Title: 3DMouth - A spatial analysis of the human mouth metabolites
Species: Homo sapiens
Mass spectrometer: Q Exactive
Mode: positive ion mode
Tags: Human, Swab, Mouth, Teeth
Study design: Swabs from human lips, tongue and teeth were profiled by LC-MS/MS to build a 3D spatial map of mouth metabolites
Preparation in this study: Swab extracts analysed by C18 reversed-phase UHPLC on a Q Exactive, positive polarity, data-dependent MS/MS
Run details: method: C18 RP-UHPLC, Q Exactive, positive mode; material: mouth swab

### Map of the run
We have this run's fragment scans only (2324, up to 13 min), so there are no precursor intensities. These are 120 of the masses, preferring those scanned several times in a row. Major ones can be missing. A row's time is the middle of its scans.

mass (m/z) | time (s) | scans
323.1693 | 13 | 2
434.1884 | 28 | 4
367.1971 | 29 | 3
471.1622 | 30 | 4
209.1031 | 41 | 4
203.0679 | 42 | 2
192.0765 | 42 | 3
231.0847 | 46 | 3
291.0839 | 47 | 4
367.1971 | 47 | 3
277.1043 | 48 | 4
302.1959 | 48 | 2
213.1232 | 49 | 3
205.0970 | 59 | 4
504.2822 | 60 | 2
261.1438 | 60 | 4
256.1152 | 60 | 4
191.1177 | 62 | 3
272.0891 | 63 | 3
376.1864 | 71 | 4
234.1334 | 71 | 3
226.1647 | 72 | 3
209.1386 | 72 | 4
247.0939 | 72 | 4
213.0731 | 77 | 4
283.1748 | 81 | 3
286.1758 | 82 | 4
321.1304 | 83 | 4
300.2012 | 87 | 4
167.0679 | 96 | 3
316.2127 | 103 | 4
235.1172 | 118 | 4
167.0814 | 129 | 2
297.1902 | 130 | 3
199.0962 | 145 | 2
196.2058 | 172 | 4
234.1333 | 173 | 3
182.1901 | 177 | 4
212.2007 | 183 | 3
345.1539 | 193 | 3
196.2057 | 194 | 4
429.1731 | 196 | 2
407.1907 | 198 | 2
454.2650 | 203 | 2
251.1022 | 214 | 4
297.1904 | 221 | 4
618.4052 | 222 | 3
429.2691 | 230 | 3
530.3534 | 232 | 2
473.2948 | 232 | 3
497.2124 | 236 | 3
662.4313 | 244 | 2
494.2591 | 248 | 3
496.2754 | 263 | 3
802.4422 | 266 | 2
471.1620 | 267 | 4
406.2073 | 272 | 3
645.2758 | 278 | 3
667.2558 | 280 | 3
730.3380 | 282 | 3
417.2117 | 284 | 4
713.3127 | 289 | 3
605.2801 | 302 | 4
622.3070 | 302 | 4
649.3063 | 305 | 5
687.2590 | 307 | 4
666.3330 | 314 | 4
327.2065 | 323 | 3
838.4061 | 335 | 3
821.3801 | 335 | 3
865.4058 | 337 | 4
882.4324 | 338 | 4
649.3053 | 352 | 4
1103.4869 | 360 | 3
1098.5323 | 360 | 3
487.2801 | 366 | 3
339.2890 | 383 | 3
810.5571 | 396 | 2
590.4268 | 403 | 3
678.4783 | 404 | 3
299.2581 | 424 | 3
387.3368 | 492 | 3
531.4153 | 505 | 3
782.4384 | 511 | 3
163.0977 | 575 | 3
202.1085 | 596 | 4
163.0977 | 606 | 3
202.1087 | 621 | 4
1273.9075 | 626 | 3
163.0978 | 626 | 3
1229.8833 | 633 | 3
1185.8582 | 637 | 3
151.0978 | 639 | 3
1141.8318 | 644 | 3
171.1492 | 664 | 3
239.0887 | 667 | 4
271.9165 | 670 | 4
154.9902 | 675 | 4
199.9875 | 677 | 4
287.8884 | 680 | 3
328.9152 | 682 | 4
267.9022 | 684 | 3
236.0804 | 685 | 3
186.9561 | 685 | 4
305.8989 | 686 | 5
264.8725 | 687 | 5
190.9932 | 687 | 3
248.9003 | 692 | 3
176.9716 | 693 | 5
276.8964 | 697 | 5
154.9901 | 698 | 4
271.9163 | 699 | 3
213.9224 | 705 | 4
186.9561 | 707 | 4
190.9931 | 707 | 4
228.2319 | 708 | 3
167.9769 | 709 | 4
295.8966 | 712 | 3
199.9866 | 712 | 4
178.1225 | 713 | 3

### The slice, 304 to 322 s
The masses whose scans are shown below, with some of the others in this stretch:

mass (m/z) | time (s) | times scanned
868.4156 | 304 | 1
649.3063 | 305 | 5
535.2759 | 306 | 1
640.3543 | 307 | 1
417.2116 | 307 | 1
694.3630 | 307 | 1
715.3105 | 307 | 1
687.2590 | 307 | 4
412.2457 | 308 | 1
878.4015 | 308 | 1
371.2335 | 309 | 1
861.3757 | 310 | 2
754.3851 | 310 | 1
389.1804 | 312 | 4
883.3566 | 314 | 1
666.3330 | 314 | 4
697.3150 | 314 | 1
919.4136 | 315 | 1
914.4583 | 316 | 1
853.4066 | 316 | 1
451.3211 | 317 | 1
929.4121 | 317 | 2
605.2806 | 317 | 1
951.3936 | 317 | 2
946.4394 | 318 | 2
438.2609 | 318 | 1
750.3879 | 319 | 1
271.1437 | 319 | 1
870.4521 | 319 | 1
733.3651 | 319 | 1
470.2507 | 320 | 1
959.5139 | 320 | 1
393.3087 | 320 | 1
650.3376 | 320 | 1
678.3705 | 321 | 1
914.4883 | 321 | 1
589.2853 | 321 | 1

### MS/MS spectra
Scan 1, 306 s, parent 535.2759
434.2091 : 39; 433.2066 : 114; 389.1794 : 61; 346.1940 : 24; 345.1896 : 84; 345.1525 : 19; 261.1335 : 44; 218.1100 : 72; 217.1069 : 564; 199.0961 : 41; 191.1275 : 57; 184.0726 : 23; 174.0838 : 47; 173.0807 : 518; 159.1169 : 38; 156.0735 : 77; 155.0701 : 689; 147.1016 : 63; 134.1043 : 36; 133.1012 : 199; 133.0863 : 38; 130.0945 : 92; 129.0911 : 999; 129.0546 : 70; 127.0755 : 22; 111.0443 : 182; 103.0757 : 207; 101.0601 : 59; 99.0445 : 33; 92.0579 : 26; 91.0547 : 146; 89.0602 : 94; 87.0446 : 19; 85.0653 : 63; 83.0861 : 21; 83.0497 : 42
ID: By mass alone: 133.1012 C10H13+, 129.0911 C7H13O2+, 111.0443 C6H7O2+, 103.0757 C5H11O2+, 101.0601 C5H9O2+, 91.0547 C7H7+, 89.0602 C4H9O2+, 85.0653 C5H9O+. Ranked ion formulas (unconfirmed): C25H43O12+ 0.34. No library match.

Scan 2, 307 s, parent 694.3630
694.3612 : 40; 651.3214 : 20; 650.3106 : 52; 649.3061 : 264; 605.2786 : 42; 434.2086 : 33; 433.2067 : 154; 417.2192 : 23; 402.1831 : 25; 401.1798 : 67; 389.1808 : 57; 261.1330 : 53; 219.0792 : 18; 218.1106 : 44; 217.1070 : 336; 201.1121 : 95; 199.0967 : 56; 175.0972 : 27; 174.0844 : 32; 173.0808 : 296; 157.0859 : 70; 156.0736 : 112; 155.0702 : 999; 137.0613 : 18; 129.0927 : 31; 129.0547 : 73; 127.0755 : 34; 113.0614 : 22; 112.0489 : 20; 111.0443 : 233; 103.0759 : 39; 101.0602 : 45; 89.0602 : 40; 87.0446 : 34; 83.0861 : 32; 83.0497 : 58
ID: Losses from the precursor: C2H7N to 649.3061. By mass alone: 129.0547 C6H9O3+, 111.0443 C6H7O2+, 83.0497 C5H7O+. Formula: undetermined. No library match.

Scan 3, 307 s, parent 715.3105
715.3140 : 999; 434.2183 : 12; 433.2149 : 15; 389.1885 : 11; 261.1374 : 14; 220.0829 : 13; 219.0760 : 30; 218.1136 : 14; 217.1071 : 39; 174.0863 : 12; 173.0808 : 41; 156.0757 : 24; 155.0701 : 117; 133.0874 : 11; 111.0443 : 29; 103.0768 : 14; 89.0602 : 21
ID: Ion C32H52NaO16+, likely [M+Na]+ of C32H52O16; structure open. Another ion of the same compound would help confirm this.
Annotated peaks: 89.0602: C4H9O2+; 111.0443: C6H7O2+; 173.0808: C8H13O4+; 217.1071: C10H17O5+; 715.3140: precursor

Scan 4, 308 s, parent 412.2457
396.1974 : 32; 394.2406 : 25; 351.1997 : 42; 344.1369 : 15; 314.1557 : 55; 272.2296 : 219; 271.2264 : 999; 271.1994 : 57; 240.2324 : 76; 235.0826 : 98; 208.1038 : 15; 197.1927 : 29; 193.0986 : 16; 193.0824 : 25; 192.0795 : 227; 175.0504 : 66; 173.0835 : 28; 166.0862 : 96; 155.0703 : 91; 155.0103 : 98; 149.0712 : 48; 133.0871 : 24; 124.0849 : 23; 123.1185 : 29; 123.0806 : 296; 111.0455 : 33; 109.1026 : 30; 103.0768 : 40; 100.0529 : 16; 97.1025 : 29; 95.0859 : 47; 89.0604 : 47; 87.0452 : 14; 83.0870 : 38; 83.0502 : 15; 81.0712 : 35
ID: Fragments are those of a lysophosphatidylethanolamine. Mass fits LPE 13:0, C18H38NO7P, as [M+H]+.
Annotated peaks: 89.0604: C4H9O2+; 95.0859: C7H11+; 123.0806: C8H11O+; 155.0103: C3H8O5P+; 166.0862: C9H12NO2+; 192.0795: C7H15NO3P+; 240.2324: C15H30NO+; 271.2264: C16H31O3+

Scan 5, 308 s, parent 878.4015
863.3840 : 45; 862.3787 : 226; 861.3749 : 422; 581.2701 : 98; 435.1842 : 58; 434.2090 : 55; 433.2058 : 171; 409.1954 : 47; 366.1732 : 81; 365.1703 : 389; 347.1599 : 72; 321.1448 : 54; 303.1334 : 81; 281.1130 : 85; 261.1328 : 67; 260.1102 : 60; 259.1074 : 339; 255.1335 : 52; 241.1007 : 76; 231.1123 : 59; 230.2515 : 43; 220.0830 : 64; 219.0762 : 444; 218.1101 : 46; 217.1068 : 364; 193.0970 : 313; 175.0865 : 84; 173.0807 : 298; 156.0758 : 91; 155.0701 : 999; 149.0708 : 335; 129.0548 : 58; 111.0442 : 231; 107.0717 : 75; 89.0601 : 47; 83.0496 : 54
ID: Best ion formula, uncertain: C41H60N5O16+.
Annotated peaks: 83.0496: C5H7O+; 89.0601: C4H9O2+; 111.0442: C6H7O2+; 129.0548: C6H9O3+; 149.0708: C8H9N2O+; 173.0807: C8H13O4+; 193.0970: C10H13N2O2+; 217.1068: C10H17O5+; 219.0762: C11H11N2O3+; 220.0830: C9H10N5O2+; 231.1123: C13H15N2O2+; 241.1007: C19H13+; 255.1335: C12H19N2O4+; 259.1074: C14H15N2O3+; 261.1328: C12H21O6+; 281.1130: C13H17N2O5+; 321.1448: C16H21N2O5+; 347.1599: C18H23N2O5+; 861.3749: C41H57N4O16+ loss of NH3

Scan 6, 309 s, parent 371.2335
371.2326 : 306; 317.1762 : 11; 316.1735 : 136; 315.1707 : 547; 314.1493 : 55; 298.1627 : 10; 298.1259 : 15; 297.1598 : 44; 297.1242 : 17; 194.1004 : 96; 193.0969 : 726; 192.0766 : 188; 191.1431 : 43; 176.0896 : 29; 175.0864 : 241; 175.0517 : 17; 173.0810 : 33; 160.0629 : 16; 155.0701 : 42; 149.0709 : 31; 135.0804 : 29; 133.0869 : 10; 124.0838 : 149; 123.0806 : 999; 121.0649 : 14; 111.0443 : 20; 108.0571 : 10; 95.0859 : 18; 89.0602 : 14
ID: Ion C22H31N2O3+, likely [M+H]+ of C22H30N2O3; structure open.
Annotated peaks: 123.0806: C8H11O+; 175.0864: C10H11N2O+; 191.1431: C13H19O+; 193.0969: C10H13N2O2+; 297.1598: C18H21N2O2+ loss of C4H10O; 315.1707: C18H23N2O3+ loss of C4H8; 371.2326: precursor

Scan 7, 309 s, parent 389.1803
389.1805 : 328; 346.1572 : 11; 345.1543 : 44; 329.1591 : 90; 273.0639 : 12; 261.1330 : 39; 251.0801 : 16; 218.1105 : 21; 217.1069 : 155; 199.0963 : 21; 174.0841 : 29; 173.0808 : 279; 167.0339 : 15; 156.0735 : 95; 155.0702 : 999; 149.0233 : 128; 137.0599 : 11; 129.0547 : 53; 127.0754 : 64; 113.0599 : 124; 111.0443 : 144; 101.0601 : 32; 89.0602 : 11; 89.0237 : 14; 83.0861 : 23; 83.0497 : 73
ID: Tentatively 1,4,7,14,17-pentaoxacyclotricosane-8,13,18,23-tetrone, O=C1CCCCC(=O)OCCOC(=O)CCCCC(=O)OCCOCCO1 (C18H28O9, [M+H]+).
Possible structures for C18H28O9 [M+H]+ (probability): 0.65 1,4,7,14,17-pentaoxacyclotricosane-8,13,18,23-tetrone, O=C1CCCCC(=O)OCCOC(=O)CCCCC(=O)OCCOCCO1; 0.35 none of these
Annotated peaks: 83.0497: C5H7O+; 111.0443: C6H7O2+; 113.0599: C6H9O2+; 127.0754: C7H11O2+; 129.0547: C6H9O3+; 149.0233: C8H5O3+; 173.0808: C8H13O4+; 217.1069: C10H17O5+; 329.1591: C16H25O7+ loss of C2H4O2; 345.1543: C16H25O8+ loss of C2H4O; 389.1805: precursor

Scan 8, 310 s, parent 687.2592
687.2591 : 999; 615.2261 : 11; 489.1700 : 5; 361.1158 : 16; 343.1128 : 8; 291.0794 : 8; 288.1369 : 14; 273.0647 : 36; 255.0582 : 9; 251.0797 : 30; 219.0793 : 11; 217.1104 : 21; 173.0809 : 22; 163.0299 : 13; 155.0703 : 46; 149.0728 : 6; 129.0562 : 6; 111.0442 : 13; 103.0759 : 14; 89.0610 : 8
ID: By mass alone: 111.0442 C6H7O2+, 103.0759 C5H11O2+. Formula: undetermined. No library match.

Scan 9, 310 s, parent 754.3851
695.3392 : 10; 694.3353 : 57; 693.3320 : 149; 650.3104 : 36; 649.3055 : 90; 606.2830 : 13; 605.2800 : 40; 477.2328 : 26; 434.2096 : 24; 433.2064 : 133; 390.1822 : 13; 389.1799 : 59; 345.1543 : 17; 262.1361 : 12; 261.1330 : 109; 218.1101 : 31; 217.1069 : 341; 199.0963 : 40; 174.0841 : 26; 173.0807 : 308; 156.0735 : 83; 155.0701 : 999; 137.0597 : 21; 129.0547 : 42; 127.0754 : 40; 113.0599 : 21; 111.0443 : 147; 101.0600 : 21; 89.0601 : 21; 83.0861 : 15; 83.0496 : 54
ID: Ion C34H60NO17+, likely [M+NH4]+ of C34H56O17; structure open.
Annotated peaks: 83.0496: C5H7O+; 111.0443: C6H7O2+; 127.0754: C7H11O2+; 129.0547: C6H9O3+; 173.0807: C8H13O4+; 217.1069: C10H17O5+; 261.1330: C12H21O6+; 389.1799: C18H29O9+; 433.2064: C20H33O10+; 605.2800: C28H45O14+; 649.3055: C30H49O15+; 693.3320: C32H53O16+ loss of C2H7NO

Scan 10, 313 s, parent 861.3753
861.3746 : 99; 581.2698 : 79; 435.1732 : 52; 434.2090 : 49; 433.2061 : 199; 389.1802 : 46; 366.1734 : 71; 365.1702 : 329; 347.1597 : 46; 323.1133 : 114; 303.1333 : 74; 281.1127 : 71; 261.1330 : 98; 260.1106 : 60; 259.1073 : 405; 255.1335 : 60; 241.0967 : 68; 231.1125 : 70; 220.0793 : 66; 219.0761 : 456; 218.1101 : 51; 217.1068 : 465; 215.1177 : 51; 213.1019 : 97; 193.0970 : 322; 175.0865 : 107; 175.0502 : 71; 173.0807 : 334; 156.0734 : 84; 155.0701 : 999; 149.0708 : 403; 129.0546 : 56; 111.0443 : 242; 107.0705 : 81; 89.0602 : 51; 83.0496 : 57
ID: By mass alone: 111.0443 C6H7O2+, 107.0705 C4H11O3+, 89.0602 C4H9O2+, 83.0496 C5H7O+. Formula: undetermined. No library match.

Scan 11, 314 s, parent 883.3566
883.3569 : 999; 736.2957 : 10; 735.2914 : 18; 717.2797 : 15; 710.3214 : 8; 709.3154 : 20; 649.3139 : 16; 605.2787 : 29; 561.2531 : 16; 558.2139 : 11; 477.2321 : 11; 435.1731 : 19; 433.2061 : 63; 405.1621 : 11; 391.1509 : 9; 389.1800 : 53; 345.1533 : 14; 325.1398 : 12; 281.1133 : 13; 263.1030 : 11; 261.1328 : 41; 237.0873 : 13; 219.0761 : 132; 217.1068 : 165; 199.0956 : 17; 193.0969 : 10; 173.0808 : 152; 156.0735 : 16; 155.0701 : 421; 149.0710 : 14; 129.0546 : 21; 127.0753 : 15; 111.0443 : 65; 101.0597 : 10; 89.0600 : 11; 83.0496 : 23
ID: By mass alone: 129.0546 C6H9O3+, 111.0443 C6H7O2+, 83.0496 C5H7O+. Formula: undetermined. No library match.

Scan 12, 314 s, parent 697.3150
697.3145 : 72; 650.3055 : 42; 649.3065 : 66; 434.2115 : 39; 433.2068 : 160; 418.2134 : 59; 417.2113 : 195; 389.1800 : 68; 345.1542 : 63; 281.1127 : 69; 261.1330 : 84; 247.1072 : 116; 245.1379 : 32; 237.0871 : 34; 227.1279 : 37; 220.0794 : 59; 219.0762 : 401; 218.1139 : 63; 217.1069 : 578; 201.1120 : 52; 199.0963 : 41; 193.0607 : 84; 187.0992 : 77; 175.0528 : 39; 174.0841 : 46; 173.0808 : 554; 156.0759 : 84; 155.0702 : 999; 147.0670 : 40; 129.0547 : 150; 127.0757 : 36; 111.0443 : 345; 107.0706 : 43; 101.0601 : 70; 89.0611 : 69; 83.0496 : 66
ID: By mass alone: 129.0547 C6H9O3+, 111.0443 C6H7O2+, 101.0601 C5H9O2+, 83.0496 C5H7O+. Formula: undetermined. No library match.

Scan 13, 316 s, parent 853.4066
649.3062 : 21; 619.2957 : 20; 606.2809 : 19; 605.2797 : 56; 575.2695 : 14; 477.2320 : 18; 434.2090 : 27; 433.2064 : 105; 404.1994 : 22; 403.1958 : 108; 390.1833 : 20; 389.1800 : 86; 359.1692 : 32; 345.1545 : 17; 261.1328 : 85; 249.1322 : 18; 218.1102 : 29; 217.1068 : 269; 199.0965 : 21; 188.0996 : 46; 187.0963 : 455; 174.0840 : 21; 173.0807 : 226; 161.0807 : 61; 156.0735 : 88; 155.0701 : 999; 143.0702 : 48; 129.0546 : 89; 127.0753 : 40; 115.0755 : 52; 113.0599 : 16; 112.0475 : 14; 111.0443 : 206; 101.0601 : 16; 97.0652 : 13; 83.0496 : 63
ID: Best ion formula, uncertain: C39H65O20+.
Possible structures for C39H64O20 [M+H]+ (probability): 0.11 COC(=O)CCCCC(=O)OCCOCCOC(=O)CCCCC(=O)OCCOCCOC(=O)CCCCC(=O)OCCOCCOC(=O)CCCCC(=O)OCCO (in silico); 0.89 none of these
Annotated peaks: 83.0496: C5H7O+; 111.0443: C6H7O2+; 115.0755: C6H11O2+; 127.0753: C7H11O2+; 129.0546: C6H9O3+; 143.0702: C7H11O3+; 161.0807: C7H13O4+; 173.0807: C8H13O4+; 187.0963: C9H15O4+; 217.1068: C10H17O5+; 261.1328: C12H21O6+; 389.1800: C18H29O9+; 403.1958: C19H31O9+; 433.2064: C20H33O10+; 605.2797: C28H45O14+

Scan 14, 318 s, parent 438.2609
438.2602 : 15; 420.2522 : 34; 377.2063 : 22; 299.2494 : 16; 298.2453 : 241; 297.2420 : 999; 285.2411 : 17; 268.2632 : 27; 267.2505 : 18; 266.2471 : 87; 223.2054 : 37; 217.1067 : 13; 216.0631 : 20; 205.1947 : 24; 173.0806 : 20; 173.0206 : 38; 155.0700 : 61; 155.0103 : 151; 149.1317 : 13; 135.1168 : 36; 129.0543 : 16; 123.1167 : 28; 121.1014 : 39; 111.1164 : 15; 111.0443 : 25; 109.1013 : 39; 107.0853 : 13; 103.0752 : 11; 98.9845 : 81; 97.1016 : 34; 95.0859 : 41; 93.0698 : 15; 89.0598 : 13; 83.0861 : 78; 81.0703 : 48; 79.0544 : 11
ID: [M+H]+ of LPE 15:1, C20H40NO7P (rule-based lipid annotation).
Annotated peaks: 81.0703: C6H9+; 83.0861: C6H11+; 95.0859: C7H11+; 98.9845: H4O4P+; 155.0103: C3H8O5P+; 297.2420: C18H33O3+; 438.2602: precursor

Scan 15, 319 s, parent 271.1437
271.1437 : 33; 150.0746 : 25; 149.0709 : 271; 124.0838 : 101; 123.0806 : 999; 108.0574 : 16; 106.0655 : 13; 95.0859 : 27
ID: Best ion formula, uncertain: C16H19N2O2+.
Annotated peaks: 123.0806: C8H11O+; 149.0709: C8H9N2O+; 271.1437: precursor

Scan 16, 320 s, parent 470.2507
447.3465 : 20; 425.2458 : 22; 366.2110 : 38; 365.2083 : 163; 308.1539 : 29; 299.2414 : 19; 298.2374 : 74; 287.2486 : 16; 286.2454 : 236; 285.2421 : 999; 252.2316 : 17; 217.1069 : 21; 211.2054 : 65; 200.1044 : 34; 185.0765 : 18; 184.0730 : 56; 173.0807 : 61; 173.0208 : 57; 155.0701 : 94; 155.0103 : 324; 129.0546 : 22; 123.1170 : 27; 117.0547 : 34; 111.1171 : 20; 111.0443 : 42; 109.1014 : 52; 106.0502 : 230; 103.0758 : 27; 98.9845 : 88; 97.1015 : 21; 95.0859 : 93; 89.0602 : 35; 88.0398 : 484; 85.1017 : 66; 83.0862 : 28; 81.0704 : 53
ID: A weak lead: LPS 14:0, C20H40NO9P, [M+H]+.
Annotated peaks: 81.0704: C6H9+; 85.1017: C6H13+; 88.0398: C3H6NO2+; 95.0859: C7H11+; 98.9845: H4O4P+; 106.0502: C3H8NO3+; 109.1014: C8H13+; 111.0443: C6H7O2+; 155.0103: C3H8O5P+; 173.0208: C3H10O6P+; 173.0807: C8H13O4+; 184.0730: C5H15NO4P+; 211.2054: C14H27O+; 285.2421: C17H33O3+; 298.2374: C17H32NO3+; 365.2083: C17H34O6P+

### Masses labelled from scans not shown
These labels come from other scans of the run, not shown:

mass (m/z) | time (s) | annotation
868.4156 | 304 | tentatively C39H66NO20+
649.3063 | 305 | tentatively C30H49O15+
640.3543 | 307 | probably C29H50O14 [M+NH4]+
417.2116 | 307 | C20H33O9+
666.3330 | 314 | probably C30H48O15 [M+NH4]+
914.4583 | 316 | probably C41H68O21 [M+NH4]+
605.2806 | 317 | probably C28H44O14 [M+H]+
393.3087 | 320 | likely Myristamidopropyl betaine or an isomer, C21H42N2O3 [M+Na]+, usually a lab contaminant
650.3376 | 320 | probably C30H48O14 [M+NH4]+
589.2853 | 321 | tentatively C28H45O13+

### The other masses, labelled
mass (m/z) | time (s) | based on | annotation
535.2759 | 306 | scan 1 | unassigned
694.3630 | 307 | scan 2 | unassigned
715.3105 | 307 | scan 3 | probably C32H52O16 [M+Na]+
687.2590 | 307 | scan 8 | unassigned
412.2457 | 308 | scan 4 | LPE 13:0, C18H38NO7P [M+H]+
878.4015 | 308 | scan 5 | tentatively C41H60N5O16+
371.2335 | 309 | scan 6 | probably C22H30N2O3 [M+H]+
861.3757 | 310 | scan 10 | unassigned
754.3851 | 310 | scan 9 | probably C34H56O17 [M+NH4]+, in a PEG-type series, so probably a contaminant
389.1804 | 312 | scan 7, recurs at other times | tentatively 1,4,7,14,17-pentaoxacyclotricosane-8,13,18,23-tetrone, C18H28O9 [M+H]+, usually a lab contaminant (perhaps background, or a peak's tail)
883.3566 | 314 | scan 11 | unassigned
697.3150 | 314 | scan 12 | unassigned
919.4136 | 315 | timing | probably [M+Na]+ of the molecule that gives 914.4583 (C41H68O21)
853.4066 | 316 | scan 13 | tentatively C39H65O20+
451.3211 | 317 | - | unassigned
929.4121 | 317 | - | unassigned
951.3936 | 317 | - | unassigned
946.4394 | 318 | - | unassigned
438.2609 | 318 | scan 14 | LPE 15:1, C20H40NO7P [M+H]+
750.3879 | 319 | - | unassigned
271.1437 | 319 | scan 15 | tentatively C16H19N2O2+
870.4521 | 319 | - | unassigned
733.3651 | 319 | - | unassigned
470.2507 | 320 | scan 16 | tentatively LPS 14:0, C20H40NO9P [M+H]+
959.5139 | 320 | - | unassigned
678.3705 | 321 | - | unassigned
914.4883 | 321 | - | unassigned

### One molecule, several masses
- At 316 s, 2 masses probably come from one molecule, C41H68O21: 914.4583 [M+NH4]+ and 919.4136 [M+Na]+.